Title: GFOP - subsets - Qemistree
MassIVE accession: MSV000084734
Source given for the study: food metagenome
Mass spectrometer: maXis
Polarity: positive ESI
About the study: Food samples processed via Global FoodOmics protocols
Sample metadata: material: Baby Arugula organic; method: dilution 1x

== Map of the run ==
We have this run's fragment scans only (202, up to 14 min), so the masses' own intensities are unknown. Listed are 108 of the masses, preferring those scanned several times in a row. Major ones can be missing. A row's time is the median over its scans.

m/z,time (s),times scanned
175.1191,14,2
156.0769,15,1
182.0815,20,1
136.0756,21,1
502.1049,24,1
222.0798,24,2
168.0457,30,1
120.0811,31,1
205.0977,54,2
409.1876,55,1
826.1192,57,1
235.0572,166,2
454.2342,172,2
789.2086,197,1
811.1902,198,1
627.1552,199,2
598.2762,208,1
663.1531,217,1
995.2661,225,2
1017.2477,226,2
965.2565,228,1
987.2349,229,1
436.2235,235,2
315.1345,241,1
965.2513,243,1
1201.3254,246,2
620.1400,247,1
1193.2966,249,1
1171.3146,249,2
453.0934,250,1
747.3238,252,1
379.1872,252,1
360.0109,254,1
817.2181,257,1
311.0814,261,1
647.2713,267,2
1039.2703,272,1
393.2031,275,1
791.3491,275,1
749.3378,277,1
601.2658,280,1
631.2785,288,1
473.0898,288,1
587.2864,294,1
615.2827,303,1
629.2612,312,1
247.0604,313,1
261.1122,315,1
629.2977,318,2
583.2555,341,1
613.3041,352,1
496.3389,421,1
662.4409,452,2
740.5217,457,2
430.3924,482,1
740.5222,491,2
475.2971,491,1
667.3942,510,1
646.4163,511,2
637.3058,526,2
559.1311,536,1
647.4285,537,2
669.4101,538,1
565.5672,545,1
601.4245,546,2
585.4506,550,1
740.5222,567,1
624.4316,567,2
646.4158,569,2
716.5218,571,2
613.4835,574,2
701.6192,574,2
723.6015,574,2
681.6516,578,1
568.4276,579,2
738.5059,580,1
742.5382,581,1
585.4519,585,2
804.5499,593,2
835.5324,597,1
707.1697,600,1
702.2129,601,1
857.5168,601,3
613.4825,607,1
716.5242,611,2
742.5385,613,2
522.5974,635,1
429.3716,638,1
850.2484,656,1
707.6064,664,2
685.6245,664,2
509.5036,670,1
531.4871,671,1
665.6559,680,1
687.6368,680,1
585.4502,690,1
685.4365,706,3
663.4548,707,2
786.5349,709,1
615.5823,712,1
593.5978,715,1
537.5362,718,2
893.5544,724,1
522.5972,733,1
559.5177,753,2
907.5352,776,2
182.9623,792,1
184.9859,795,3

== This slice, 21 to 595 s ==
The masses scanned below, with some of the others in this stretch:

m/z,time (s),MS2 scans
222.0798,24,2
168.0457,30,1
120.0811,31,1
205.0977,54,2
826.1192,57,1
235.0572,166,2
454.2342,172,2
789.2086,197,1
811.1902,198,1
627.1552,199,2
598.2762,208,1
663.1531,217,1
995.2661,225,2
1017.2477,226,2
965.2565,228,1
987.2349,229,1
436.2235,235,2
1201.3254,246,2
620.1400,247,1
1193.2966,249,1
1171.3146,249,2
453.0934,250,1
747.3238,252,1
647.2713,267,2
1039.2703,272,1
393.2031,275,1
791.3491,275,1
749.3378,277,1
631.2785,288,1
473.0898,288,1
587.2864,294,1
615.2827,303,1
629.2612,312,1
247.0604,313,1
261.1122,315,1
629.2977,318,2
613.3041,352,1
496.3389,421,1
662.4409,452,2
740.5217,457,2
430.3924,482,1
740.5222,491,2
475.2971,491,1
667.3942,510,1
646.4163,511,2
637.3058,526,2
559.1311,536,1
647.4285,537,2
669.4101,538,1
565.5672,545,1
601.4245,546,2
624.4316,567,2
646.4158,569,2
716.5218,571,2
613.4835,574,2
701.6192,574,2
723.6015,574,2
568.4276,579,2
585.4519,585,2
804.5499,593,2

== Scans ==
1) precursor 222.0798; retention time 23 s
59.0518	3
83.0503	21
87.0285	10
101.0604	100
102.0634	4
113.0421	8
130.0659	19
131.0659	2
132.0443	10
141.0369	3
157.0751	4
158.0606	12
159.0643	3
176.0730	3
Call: Composition C8H16NO4S+; not identified further. Class: Carboxylic acids and derivatives.
Annotated peaks:
- 83.0503 = C5H7O+
- 101.0604 = C5H9O2+
- 113.0421 = C6H9S+
- 132.0443 = C8H6NO+

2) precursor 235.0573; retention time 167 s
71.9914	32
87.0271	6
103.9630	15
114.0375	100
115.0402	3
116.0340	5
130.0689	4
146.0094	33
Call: C8H15N2O2S2+; most likely C8H14N2O2S2 as [M+H]+. No structure assigned.
Annotated peaks:
- 71.9914 = C2H2NS+
- 87.0271 = C4H7S+
- 103.9630 = C2H2NS2+
- 114.0375 = C5H8NS+
- 130.0689 = C6H12NS+
- 146.0094 = C5H8NS2+ loss of C3H7NO2
Candidates for C8H14N2O2S2 [M+H]+, with the chance of each:
- NC(CSC(=S)N1CCCC1)C(=O)O (in silico) (0.13)
- NC(CSCCCCN=C=S)C(=O)O (in silico) (0.07)
- not listed (0.80)

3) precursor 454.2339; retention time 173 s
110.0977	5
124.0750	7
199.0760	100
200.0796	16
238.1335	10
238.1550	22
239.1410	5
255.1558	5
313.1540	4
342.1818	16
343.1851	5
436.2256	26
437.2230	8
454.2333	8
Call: Ion C25H32N3O5+; neutral C25H31N3O5, RDBE 12; structure open.
Annotated peaks:
- 124.0750 = C7H10NO+
- 199.0760 = C13H11O2+
- 238.1335 = C15H16N3+
- 238.1550 = C12H20N3O2+
- 342.1818 = C19H24N3O3+
- 436.2256 = C25H30N3O4+ loss of H2O
- 454.2333 = precursor

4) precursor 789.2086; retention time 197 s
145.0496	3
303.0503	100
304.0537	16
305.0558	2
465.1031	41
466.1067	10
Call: Composition C33H41O22+; not identified further. Class: Flavonoids.
Annotated peaks:
- 303.0503 = C15H11O7+
- 465.1031 = C21H21O12+

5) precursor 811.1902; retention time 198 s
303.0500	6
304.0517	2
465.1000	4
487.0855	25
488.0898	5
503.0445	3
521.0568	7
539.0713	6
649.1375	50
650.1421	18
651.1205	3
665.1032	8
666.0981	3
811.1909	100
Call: C33H40NaO22+; most likely C33H40O22 as [M+Na]+. No structure assigned. Class: Flavonoids.
Annotated peaks:
- 303.0500 = C15H11O7+
- 465.1000 = C19H22NaO12+
- 487.0855 = C21H20NaO12+
- 649.1375 = C27H30NaO17+
- 811.1909 = precursor
Candidates for C33H40O22 [M+Na]+, with the chance of each:
- O=c1c(OC2OC(CO)C(O)C(O)C2O)c(-c2ccc(O)c(O)c2)oc2cc(OC3OC(COC4OC(CO)C(O)C(O)C4O)C(O)C(O)C3O)cc(O)c12 (0.06)
- O=c1cc2oc(-c3cc(O)c(O)c(OC4OC(CO)C(O)C(O)C4O)c3)c(OC3OC(CO)C(O)C(O)C3O)cc-2c(OC2OC(CO)C(O)C(O)C2O)c1 (0.05)
- not listed (0.89)

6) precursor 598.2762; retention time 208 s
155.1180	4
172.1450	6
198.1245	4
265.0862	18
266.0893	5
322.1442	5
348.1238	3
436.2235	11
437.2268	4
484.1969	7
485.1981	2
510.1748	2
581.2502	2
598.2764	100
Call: Neutral losses: C6H10O5 to 436.2235. Candidate ion formulas, none certain: C32H44N3O4S2+, score 0.09.

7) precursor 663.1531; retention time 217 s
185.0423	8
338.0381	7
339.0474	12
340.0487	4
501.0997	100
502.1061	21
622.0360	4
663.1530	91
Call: Isorhamnetin-3,7-di-O-glucoside, COc1cc(-c2oc3cc(OC4OC(CO)C(O)C(O)C4O)cc(O)c3c(=O)c2OC2OC(CO)C(O)C(O)C2O)ccc1O or a close isomer (C28H32O17, [M+Na]+). Class: Flavonoids.
Annotated peaks:
- 185.0423 = C6H10NaO5+
- 339.0474 = C16H12NaO7+
- 501.0997 = C22H22NaO12+
- 663.1530 = precursor
Candidates for C28H32O17 [M+Na]+, with the chance of each:
- Isorhamnetin-3,7-di-O-glucoside, COc1cc(-c2oc3cc(OC4OC(CO)C(O)C(O)C4O)cc(O)c3c(=O)c2OC2OC(CO)C(O)C(O)C2O)ccc1O (0.11)
- COc1ccc(-c2cc(=O)c3c(O)c(OC4OC(CO)C(O)C(O)C4O)c(O)c(OC4OC(CO)C(O)C(O)C4O)c3o2)cc1 (0.05)
- COc1cc(-c2oc3cc(O)cc(O)c3c(=O)c2OC2OC(CO)C(O)C(O)C2O)ccc1OC1OC(CO)C(O)C(O)C1O (0.04)
- not listed (0.80)

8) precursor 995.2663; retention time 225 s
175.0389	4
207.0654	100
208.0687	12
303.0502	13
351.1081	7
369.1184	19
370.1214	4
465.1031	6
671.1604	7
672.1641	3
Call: C44H51O26+; most likely C44H50O26 as [M+H]+. No structure assigned. Class: Flavonoids.
Annotated peaks:
- 207.0654 = C11H11O4+
- 303.0502 = C15H11O7+
- 351.1081 = C17H19O8+
- 369.1184 = C17H21O9+
- 465.1031 = C21H21O12+
- 671.1604 = C32H31O16+
Candidates for C44H50O26 [M+H]+, with the chance of each:
- COc1cc(C=CC(=O)OC2C(OC3C(Oc4c(-c5ccc(O)c(O)c5)oc5cc(OC6OC(CO)C(O)C(O)C6O)cc(O)c5c4=O)OC(CO)C(O)C3O)OC(CO)C(O)C2O)cc(OC)c1O (0.13)
- COc1cc(C=CC(=O)OCC2OC(OC3C(Oc4c(-c5ccc(O)c(O)c5)oc5cc(OC6OC(CO)C(O)C(O)C6O)cc(O)c5c4=O)OC(CO)C(O)C3O)C(O)C(O)C2O)cc(OC)c1O (0.07)
- COc1cc(C=CC(=O)OC2C(OCC3OC(Oc4cc(O)c5c(=O)c(OC6OC(CO)C(O)C(O)C6O)c(-c6ccc(O)c(O)c6)oc5c4)C(O)C(O)C3O)OC(CO)C(O)C2O)cc(OC)c1O (0.06)
- COc1cc(C=CC(=O)OCC2OC(OC3C(Oc4c(-c5ccc(O)c(O)c5)oc5cc(O)cc(O)c5c4=O)OC(CO)C(O)C3O)C(OC3OC(CO)C(O)C(O)C3O)C(O)C2O)cc(OC)c1O (in silico) (0.03)
- not listed (0.71)

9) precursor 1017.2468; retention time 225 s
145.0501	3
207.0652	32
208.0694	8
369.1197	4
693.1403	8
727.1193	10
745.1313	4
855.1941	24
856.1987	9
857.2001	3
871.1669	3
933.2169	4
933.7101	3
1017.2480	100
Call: Elutes with scan 8, and the two masses fit one molecule, C44H50O26, as [M+H]+ there and [M+Na]+ here. So this ion is probably C44H50NaO26+.
Annotated peaks:
- 145.0501 = C6H9O4+
- 207.0652 = C11H11O4+
- 369.1197 = C17H21O9+
- 693.1403 = C23H33O24+
- 855.1941 = C38H40NaO21+
- 1017.2480 = precursor
Candidates for C44H50O26 [M+Na]+, with the chance of each:
- COc1cc(C=CC(=O)OCC2OC(OC3C(Oc4c(-c5ccc(O)c(O)c5)oc5cc(OC6OC(CO)C(O)C(O)C6O)cc(O)c5c4=O)OC(CO)C(O)C3O)C(O)C(O)C2O)cc(OC)c1O (0.07)
- COc1cc(C=CC(=O)OC2C(OCC3OC(Oc4cc(O)c5c(=O)c(OC6OC(CO)C(O)C(O)C6O)c(-c6ccc(O)c(O)c6)oc5c4)C(O)C(O)C3O)OC(CO)C(O)C2O)cc(OC)c1O (0.03)
- not listed (0.90)

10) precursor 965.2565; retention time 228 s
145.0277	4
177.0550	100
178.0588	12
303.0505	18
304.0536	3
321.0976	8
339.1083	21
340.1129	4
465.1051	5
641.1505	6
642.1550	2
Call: C43H49O25+; most likely C43H48O25 as [M+H]+. No structure assigned.
Annotated peaks:
- 177.0550 = C10H9O3+
- 303.0505 = C15H11O7+
- 321.0976 = C16H17O7+
- 339.1083 = C16H19O8+
- 465.1051 = C21H21O12+
- 641.1505 = C31H29O15+
Candidates for C43H48O25 [M+H]+, with the chance of each:
- COc1cc(C=CC(=O)OCC2OC(OC3C(OC4C(Oc5c(-c6ccc(O)c(O)c6)oc6cc(O)cc(O)c6c5=O)OC(CO)C(O)C4O)OC(CO)C(O)C3O)C(O)C(O)C2O)ccc1O (0.13)
- COc1cc(C=CC(=O)OCC2OC(OC3C(Oc4c(-c5ccc(O)c(O)c5)oc5cc(OC6OC(CO)C(O)C(O)C6O)cc(O)c5c4=O)OC(CO)C(O)C3O)C(O)C(O)C2O)ccc1O (in silico) (0.13)
- COc1cc(C=CC(=O)OC2C(OC3C(Oc4c(-c5ccc(O)c(O)c5)oc5cc(OC6OC(CO)C(O)C(O)C6O)cc(O)c5c4=O)OC(CO)C(O)C3O)OC(CO)C(O)C2O)ccc1O (0.05)
- COc1cc(C=CC(=O)OCC2OC(OC3C(Oc4c(-c5ccc(O)c(O)c5)oc5cc(O)cc(O)c5c4=O)OC(CO)C(O)C3O)C(O)C(OC3OC(CO)C(O)C(O)C3O)C2O)ccc1O (in silico) (0.03)
- not listed (0.66)

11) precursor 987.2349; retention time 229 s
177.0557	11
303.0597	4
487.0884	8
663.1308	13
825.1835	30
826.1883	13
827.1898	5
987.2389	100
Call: Elutes with scan 10, and the two masses fit one molecule, C43H48O25, as [M+H]+ there and [M+Na]+ here. The ion is then C43H48NaO25+.
Annotated peaks:
- 177.0557 = C10H9O3+
- 487.0884 = C23H19O12+
- 663.1308 = C31H28NaO15+
- 825.1835 = C37H38NaO20+
- 987.2389 = precursor
Candidates for C43H48O25 [M+Na]+, with the chance of each:
- COc1cc(C=CC(=O)OC2C(OC3C(Oc4c(-c5ccc(O)c(O)c5)oc5cc(OC6OC(CO)C(O)C(O)C6O)cc(O)c5c4=O)OC(CO)C(O)C3O)OC(CO)C(O)C2O)ccc1O (0.04)
- COc1cc(C=CC(=O)OCC2OC(Oc3cc(-c4oc5cc(O)cc(O)c5c(=O)c4OC4OC(CO)C(O)C(O)C4O)ccc3OC3OC(CO)C(O)C(O)C3O)C(O)C(O)C2O)ccc1O (0.04)
- Allivictoside H, COc1cc(C=CC(=O)OC2C(Oc3c(-c4ccc(OC5OC(CO)C(O)C(O)C5O)c(O)c4)oc4cc(OC5OC(CO)C(O)C(O)C5O)cc(O)c4c3=O)OC(CO)C(O)C2O)ccc1O (0.03)
- not listed (0.89)

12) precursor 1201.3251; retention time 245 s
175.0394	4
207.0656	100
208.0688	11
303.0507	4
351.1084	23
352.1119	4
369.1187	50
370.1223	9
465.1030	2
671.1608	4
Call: C55H61O30+; most likely C55H60O30 as [M+H]+. No structure assigned. Class: Flavonoids.
Annotated peaks:
- 207.0656 = C11H11O4+
- 303.0507 = C15H11O7+
- 351.1084 = C17H19O8+
- 369.1187 = C17H21O9+
Candidates for C55H60O30 [M+H]+, with the chance of each:
- COc1cc(C=CC(=O)OCC2OC(Oc3cc(-c4oc5cc(O)cc(O)c5c(=O)c4OC4OC(CO)C(O)C(O)C4OC(=O)C=Cc4cc(OC)c(O)c(OC)c4)ccc3OC3OC(CO)C(O)C(O)C3O)C(O)C(O)C2O)cc(OC)c1O (0.15)
- COc1cc(C=CC(=O)OCC2OC(OC3C(Oc4c(-c5ccc(O)c(O)c5)oc5cc(O)cc(O)c5c4=O)OC(COC4OC(CO)C(O)C(O)C4OC(=O)C=Cc4cc(OC)c(O)c(OC)c4)C(O)C3O)C(O)C(O)C2O)cc(OC)c1O (0.04)
- not listed (0.81)

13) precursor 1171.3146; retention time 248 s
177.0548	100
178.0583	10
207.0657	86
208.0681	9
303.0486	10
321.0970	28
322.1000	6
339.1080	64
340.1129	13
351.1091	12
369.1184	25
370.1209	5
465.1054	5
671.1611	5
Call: C54H59O29+; most likely C54H58O29 as [M+H]+. No structure assigned. Class: Flavonoids.
Annotated peaks:
- 177.0548 = C10H9O3+
- 207.0657 = C11H11O4+
- 321.0970 = C16H17O7+
- 339.1080 = C16H19O8+
- 351.1091 = C17H19O8+
- 369.1184 = C17H21O9+
- 465.1054 = C21H21O12+
- 671.1611 = C32H31O16+

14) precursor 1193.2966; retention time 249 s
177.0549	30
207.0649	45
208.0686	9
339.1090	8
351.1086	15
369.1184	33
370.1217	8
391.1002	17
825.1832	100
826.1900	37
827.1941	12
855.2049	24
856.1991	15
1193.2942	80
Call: Comes out with scan 13, and the two masses fit one molecule, C54H58O29, as [M+H]+ there and [M+Na]+ here. The ion is then C54H58NaO29+.
Annotated peaks:
- 177.0549 = C10H9O3+
- 207.0649 = C11H11O4+
- 339.1090 = C16H19O8+
- 351.1086 = C17H19O8+
- 391.1002 = C17H20NaO9+
- 1193.2942 = precursor

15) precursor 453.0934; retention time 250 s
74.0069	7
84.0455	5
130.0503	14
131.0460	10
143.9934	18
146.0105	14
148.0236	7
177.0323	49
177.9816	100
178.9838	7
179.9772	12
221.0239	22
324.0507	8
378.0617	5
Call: Small ions: 130.0503 C5H8NO3+. Candidate ion formulas, none certain: C17H22N2NaO9S+, score 0.08.

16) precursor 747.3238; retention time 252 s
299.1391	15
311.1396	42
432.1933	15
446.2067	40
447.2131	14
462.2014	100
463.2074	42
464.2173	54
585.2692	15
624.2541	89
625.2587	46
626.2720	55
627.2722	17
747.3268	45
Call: Neutral losses: C6H10O5 to 585.2692. Candidate ion formulas, none certain: C40H51N4O6S2+, score 0.13.

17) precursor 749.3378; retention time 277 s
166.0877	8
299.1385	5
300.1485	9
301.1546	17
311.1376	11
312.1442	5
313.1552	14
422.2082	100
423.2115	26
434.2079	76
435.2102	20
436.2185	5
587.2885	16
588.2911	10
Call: Best ion formula, uncertain: C39H49N4O11+. Class: Tetrapyrroles and derivatives.
Annotated peaks:
- 299.1385 = C17H19N2O3+
- 301.1546 = C17H21N2O3+
- 311.1376 = C15H21NO6+•
- 312.1442 = C15H22NO6+
- 313.1552 = C18H21N2O3+
- 422.2082 = C24H28N3O4+
- 434.2079 = C25H28N3O4+
- 436.2185 = C19H34NO10+
- 587.2885 = C33H39N4O6+
- 588.2911 = C30H42N3O9+

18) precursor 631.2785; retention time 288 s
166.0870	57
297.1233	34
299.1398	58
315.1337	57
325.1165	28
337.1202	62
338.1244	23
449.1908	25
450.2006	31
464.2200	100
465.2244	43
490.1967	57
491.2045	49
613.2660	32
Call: Tentatively Brassica napus non-fluorescent chlorophyll catabolite 3, C=CC1=C(C)C(Cc2[nH]c(C3c4[nH]c(Cc5[nH]c(C=O)c(C)c5CCO)c(C)c4C(=O)C3C(=O)O)c(CCC(=O)O)c2C)NC1=O or a related isomer (C34H38N4O8, [M+H]+). Class: Tetrapyrroles and derivatives.
Annotated peaks:
- 166.0870 = C9H12NO2+
- 297.1233 = C17H17N2O3+
- 299.1398 = C17H19N2O3+
- 315.1337 = C17H19N2O4+
- 337.1202 = C19H17N2O4+
- 449.1908 = C22H29N2O8+
- 450.2006 = C22H30N2O8+•
- 464.2200 = C26H30N3O5+
- 490.1967 = C27H28N3O6+
- 491.2045 = C27H29N3O6+•
- 613.2660 = C34H37N4O7+ loss of H2O
Candidates for C34H38N4O8 [M+H]+, with the chance of each:
- Brassica napus non-fluorescent chlorophyll catabolite 3, C=CC1=C(C)C(Cc2[nH]c(C3c4[nH]c(Cc5[nH]c(C=O)c(C)c5CCO)c(C)c4C(=O)C3C(=O)O)c(CCC(=O)O)c2C)NC1=O (0.42)
- not listed (0.58)

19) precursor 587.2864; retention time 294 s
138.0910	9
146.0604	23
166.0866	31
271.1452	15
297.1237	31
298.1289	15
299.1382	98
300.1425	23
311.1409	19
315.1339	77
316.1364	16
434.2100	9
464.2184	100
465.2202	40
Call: Best ion formula, uncertain: C33H39N4O6+. Class: Tetrapyrroles and derivatives.
Annotated peaks:
- 138.0910 = C8H12NO+
- 146.0604 = C9H8NO+
- 166.0866 = C9H12NO2+
- 271.1452 = C16H19N2O2+
- 297.1237 = C17H17N2O3+
- 299.1382 = C17H19N2O3+
- 311.1409 = C18H19N2O3+
- 315.1339 = C17H19N2O4+
- 464.2184 = C26H30N3O5+
Candidates for C33H38N4O6 [M+H]+, with the chance of each:
- C=CC1=C(C)C(Cc2[nH]c(C=c3[nH]c(=CC4=NC(=O)C(C)C4=CC)c(C)c3CCC(=O)O)c(CCC(=O)O)c2C)NC1=O (0.11)
- C=CC1=C(C)C(Cc2[nH]c(C3CC(=O)c4c3[nH]c(Cc3[nH]c(C=O)c(C)c3CCO)c4C)c(CCC(=O)O)c2C)NC1=O (0.06)
- C=CC1=C(C)C(=O)NC1=Cc1[nH]c(Cc2[nH]c(CC3NC(=O)C(C=C)=C3C)c(C)c2CCC(=O)O)c(CCC(=O)O)c1C (0.05)
- not listed (0.78)

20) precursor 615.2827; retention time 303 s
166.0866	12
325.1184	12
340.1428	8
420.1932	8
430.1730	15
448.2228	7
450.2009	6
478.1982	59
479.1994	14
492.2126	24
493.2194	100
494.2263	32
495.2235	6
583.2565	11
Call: C34H39N4O7+; most likely C34H38N4O7 as [M+H]+. No structure assigned. Class: Tetrapyrroles and derivatives.
Annotated peaks:
- 166.0866 = C9H12NO2+
- 325.1184 = C18H17N2O4+
- 420.1932 = C24H26N3O4+
- 430.1730 = C22H26N2O7+•
- 448.2228 = C26H30N3O4+
- 478.1982 = C26H28N3O6+
- 492.2126 = C27H30N3O6+
- 493.2194 = C27H31N3O6+•
- 583.2565 = C33H35N4O6+ loss of CH4O

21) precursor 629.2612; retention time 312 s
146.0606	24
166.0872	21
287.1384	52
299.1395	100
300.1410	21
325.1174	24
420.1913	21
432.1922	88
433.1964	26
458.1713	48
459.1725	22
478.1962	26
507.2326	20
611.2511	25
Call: C34H37N4O8+; most likely C34H36N4O8 as [M+H]+. No structure assigned. Class: Tetrapyrroles and derivatives.
Annotated peaks:
- 146.0606 = C9H8NO+
- 166.0872 = C9H12NO2+
- 287.1384 = C16H19N2O3+
- 299.1395 = C17H19N2O3+
- 325.1174 = C18H17N2O4+
- 420.1913 = C24H26N3O4+
- 432.1922 = C25H26N3O4+
- 458.1713 = C26H24N3O5+
- 478.1962 = C26H28N3O6+
- 611.2511 = C34H35N4O7+ loss of H2O
Candidates for C34H36N4O8 [M+H]+, with the chance of each:
- C=CC1=C(C)C(=Cc2[nH]c(C3c4[nH]c(Cc5[nH]c(C=O)c(C)c5CCO)c(C)c4C(=O)C3C(=O)O)c(CCC(=O)O)c2C)NC1=O (in silico) (0.20)
- not listed (0.80)

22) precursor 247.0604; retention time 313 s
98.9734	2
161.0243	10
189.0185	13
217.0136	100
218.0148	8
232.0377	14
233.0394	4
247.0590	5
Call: Likely Isopimpinellin, COc1c2ccoc2c(OC)c2oc(=O)ccc12 (C13H10O5, [M+H]+). Class: Coumarins and derivatives.
Annotated peaks:
- 161.0243 = C9H5O3+ loss of C4H6O2
- 232.0377 = C12H8O5+•
- 247.0590 = precursor
Candidates for C13H10O5 [M+H]+, with the chance of each:
- Isopimpinellin, COc1c2ccoc2c(OC)c2oc(=O)ccc12 (0.81)
- 4,9-dimethoxyfuro[2,3-g]chromen-6-one, COc1c2ccc(=O)oc2c(OC)c2ccoc12 (0.03)
- not listed (0.16)

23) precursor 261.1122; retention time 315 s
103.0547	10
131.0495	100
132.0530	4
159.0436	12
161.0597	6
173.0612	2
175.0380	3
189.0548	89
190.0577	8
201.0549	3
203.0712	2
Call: C15H17O4+; most likely C15H16O4 as [M+H]+. No structure assigned.
Annotated peaks:
- 103.0547 = C8H7+
- 131.0495 = C9H7O+
- 159.0436 = C10H7O2+
- 161.0597 = C10H9O2+
- 189.0548 = C11H9O3+ loss of C4H8O
Candidates, with the chance of each:
- Meranzin, COc1ccc2ccc(=O)oc2c1CC(O)C(C)(C)O as [M+H-H2O]+ (0.13)
- Isomeranzin, COc1ccc2ccc(=O)oc2c1CC(=O)C(C)C as [M+H]+ (0.09)
- Meranzin, COc1ccc2ccc(=O)oc2c1CC1OC1(C)C as [M+H]+ (0.08)
- not listed (0.70)

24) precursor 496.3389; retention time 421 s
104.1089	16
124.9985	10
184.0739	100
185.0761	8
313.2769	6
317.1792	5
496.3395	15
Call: Composition C24H51NO7P+; not identified further. Class: Glycerophospholipids.
Annotated peaks:
- 184.0739 = C5H15NO4P+
- 496.3395 = precursor

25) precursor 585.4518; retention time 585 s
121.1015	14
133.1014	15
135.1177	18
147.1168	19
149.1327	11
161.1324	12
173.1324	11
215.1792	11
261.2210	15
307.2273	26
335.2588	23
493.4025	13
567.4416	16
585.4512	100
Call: Composition C37H61O5+; not identified further. Class: Glycerolipids.
Annotated peaks:
- 121.1015 = C9H13+
- 133.1014 = C10H13+
- 135.1177 = C10H15+
- 147.1168 = C11H15+
- 149.1327 = C11H17+
- 161.1324 = C12H17+
- 173.1324 = C13H17+
- 215.1792 = C16H23+
- 261.2210 = C18H29O+
- 307.2273 = C19H31O3+
- 335.2588 = C21H35O3+
- 493.4025 = C34H53O2+ loss of C3H8O3
- 567.4416 = C37H59O4+ loss of H2O
- 585.4512 = precursor

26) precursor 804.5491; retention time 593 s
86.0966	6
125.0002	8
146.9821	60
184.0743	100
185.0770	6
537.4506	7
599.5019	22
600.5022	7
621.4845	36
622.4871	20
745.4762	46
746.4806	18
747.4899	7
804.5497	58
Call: Composition C44H80NNaO8P+; not identified further. Class: Glycerophospholipids.
Annotated peaks:
- 86.0966 = C5H12N+
- 146.9821 = C2H5NaO4P+
- 745.4762 = C41H71NaO8P+ loss of C3H9N
- 804.5497 = precursor

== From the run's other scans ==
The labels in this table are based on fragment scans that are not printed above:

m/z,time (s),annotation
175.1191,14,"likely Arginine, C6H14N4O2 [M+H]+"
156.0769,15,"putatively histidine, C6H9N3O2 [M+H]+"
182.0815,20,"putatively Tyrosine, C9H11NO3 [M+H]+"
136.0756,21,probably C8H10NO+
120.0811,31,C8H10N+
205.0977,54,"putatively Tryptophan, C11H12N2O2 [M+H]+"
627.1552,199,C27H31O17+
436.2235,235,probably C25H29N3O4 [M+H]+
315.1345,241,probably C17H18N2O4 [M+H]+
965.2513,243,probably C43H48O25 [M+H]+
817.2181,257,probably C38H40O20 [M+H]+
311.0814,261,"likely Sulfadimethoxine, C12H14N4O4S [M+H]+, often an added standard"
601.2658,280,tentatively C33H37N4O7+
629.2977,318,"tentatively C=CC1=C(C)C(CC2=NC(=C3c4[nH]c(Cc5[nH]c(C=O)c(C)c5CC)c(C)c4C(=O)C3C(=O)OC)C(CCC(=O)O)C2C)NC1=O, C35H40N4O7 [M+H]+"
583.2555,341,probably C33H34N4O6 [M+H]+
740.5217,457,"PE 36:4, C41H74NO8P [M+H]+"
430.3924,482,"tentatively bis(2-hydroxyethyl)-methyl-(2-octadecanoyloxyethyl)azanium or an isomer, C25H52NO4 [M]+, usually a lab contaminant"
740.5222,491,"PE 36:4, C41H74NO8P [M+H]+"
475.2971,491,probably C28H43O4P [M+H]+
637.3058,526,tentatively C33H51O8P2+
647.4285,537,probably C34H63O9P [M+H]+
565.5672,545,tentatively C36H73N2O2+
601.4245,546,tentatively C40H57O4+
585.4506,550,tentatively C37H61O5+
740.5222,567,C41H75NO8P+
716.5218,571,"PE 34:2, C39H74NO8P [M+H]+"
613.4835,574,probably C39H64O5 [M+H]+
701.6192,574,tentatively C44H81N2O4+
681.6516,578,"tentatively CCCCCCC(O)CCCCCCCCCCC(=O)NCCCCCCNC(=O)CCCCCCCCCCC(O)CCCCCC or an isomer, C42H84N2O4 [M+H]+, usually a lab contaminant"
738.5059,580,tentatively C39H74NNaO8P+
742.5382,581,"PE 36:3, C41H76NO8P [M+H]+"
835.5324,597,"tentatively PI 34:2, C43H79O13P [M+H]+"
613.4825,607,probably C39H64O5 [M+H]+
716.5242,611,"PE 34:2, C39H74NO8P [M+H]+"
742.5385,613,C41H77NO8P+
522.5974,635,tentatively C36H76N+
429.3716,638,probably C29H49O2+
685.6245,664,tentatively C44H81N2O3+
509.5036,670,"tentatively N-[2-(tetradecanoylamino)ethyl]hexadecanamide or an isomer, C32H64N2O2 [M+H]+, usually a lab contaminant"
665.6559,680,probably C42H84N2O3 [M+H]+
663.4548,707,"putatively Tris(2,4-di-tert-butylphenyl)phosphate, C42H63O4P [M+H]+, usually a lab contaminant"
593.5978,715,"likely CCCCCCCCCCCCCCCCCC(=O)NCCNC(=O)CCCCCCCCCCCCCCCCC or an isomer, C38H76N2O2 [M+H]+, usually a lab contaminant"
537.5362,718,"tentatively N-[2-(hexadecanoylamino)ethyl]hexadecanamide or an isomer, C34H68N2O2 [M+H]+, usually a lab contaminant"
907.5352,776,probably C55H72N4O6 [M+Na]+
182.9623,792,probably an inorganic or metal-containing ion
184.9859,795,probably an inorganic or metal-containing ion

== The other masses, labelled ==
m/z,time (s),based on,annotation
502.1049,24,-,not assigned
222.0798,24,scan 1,C8H16NO4S+
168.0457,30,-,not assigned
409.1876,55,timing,probably [2M+H]+ of the molecule that gives 205.0977 (putatively Tryptophan)
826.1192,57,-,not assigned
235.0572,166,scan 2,probably C8H14N2O2S2 [M+H]+
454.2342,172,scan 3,C25H32N3O5+
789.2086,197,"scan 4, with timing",probably [M+H]+ of the molecule that gives 811.1902 (C33H40O22)
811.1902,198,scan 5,probably C33H40O22 [M+Na]+
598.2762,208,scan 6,not assigned
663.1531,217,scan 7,"Isorhamnetin-3,7-di-O-glucoside or an isomer, C28H32O17 [M+Na]+"
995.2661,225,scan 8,probably C44H50O26 [M+H]+
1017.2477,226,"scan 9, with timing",probably [M+Na]+ of the molecule that gives 995.2661 (C44H50O26)
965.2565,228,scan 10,probably C43H48O25 [M+H]+
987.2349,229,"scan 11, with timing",probably [M+Na]+ of the molecule that gives 965.2565 (C43H48O25)
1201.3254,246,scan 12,probably C55H60O30 [M+H]+
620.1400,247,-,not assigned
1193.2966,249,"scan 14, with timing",probably [M+Na]+ of the molecule that gives 1171.3146 (C54H58O29)
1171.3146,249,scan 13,probably C54H58O29 [M+H]+
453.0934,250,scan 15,not assigned
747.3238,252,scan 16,not assigned
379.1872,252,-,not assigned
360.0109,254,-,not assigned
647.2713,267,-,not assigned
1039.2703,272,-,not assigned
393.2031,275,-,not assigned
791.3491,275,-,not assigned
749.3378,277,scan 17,tentatively C39H49N4O11+
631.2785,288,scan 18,"tentatively Brassica napus non-fluorescent chlorophyll catabolite 3 or an isomer, C34H38N4O8 [M+H]+"
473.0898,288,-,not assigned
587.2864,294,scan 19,tentatively C33H39N4O6+
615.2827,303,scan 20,probably C34H38N4O7 [M+H]+
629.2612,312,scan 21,probably C34H36N4O8 [M+H]+
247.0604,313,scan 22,"likely Isopimpinellin, C13H10O5 [M+H]+"
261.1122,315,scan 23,probably C15H16O4 [M+H]+
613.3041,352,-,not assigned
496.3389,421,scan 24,C24H51NO7P+
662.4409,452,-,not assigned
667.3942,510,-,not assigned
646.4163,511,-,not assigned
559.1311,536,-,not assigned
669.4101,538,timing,probably [M+Na]+ of the molecule that gives 647.4285 (C34H63O9P)
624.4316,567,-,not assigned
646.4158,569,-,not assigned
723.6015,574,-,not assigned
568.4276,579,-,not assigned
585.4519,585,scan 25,C37H61O5+
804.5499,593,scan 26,C44H80NNaO8P+
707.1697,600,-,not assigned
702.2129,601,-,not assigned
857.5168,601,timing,probably [M+Na]+ of the molecule that gives 835.5324 (tentatively PI 34:2)
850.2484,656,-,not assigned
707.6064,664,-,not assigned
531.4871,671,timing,"probably [M+Na]+ of the molecule that gives 509.5036 (C32H64N2O2), usually a lab contaminant"
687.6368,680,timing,probably [M+Na]+ of the molecule that gives 665.6559 (C42H84N2O3)
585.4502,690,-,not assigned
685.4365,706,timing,"probably [M+Na]+ of the molecule that gives 663.4548 (putatively Tris(2,4-di-tert-butylphenyl)phosphate), usually a lab contaminant"
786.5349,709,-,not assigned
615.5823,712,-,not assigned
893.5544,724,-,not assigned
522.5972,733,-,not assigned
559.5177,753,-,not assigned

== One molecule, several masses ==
- At 54 s, 2 masses probably come from one molecule, putatively Tryptophan (C11H12N2O2): 205.0977 [M+H]+ and 409.1876 [2M+H]+.
- At 198 s, 2 masses probably come from one molecule, C33H40O22: 811.1902 [M+Na]+ and 789.2086 [M+H]+.
- At 225 s, 2 masses probably come from one molecule, C44H50O26: 995.2661 [M+H]+ and 1017.2477 [M+Na]+.
- At 228 s, 2 masses probably come from one molecule, C43H48O25: 965.2565 [M+H]+ and 987.2349 [M+Na]+.
- At 249 s, 2 masses probably come from one molecule, C54H58O29: 1171.3146 [M+H]+ and 1193.2966 [M+Na]+.
- At 537 s, 2 masses probably come from one molecule, C34H63O9P: 647.4285 [M+H]+ and 669.4101 [M+Na]+.
- At 597 s, 2 masses probably come from one molecule, tentatively PI 34:2 (C43H79O13P): 835.5324 [M+H]+ and 857.5168 [M+Na]+.
- At 670 s, 2 masses probably come from one molecule, tentatively N-[2-(tetradecanoylamino)ethyl]hexadecanamide or an isomer (C32H64N2O2), usually a lab contaminant: 509.5036 [M+H]+ and 531.4871 [M+Na]+.
- At 680 s, 2 masses probably come from one molecule, C42H84N2O3: 665.6559 [M+H]+ and 687.6368 [M+Na]+.
- At 707 s, 2 masses probably come from one molecule, putatively Tris(2,4-di-tert-butylphenyl)phosphate (C42H63O4P), usually a lab contaminant: 663.4548 [M+H]+ and 685.4365 [M+Na]+.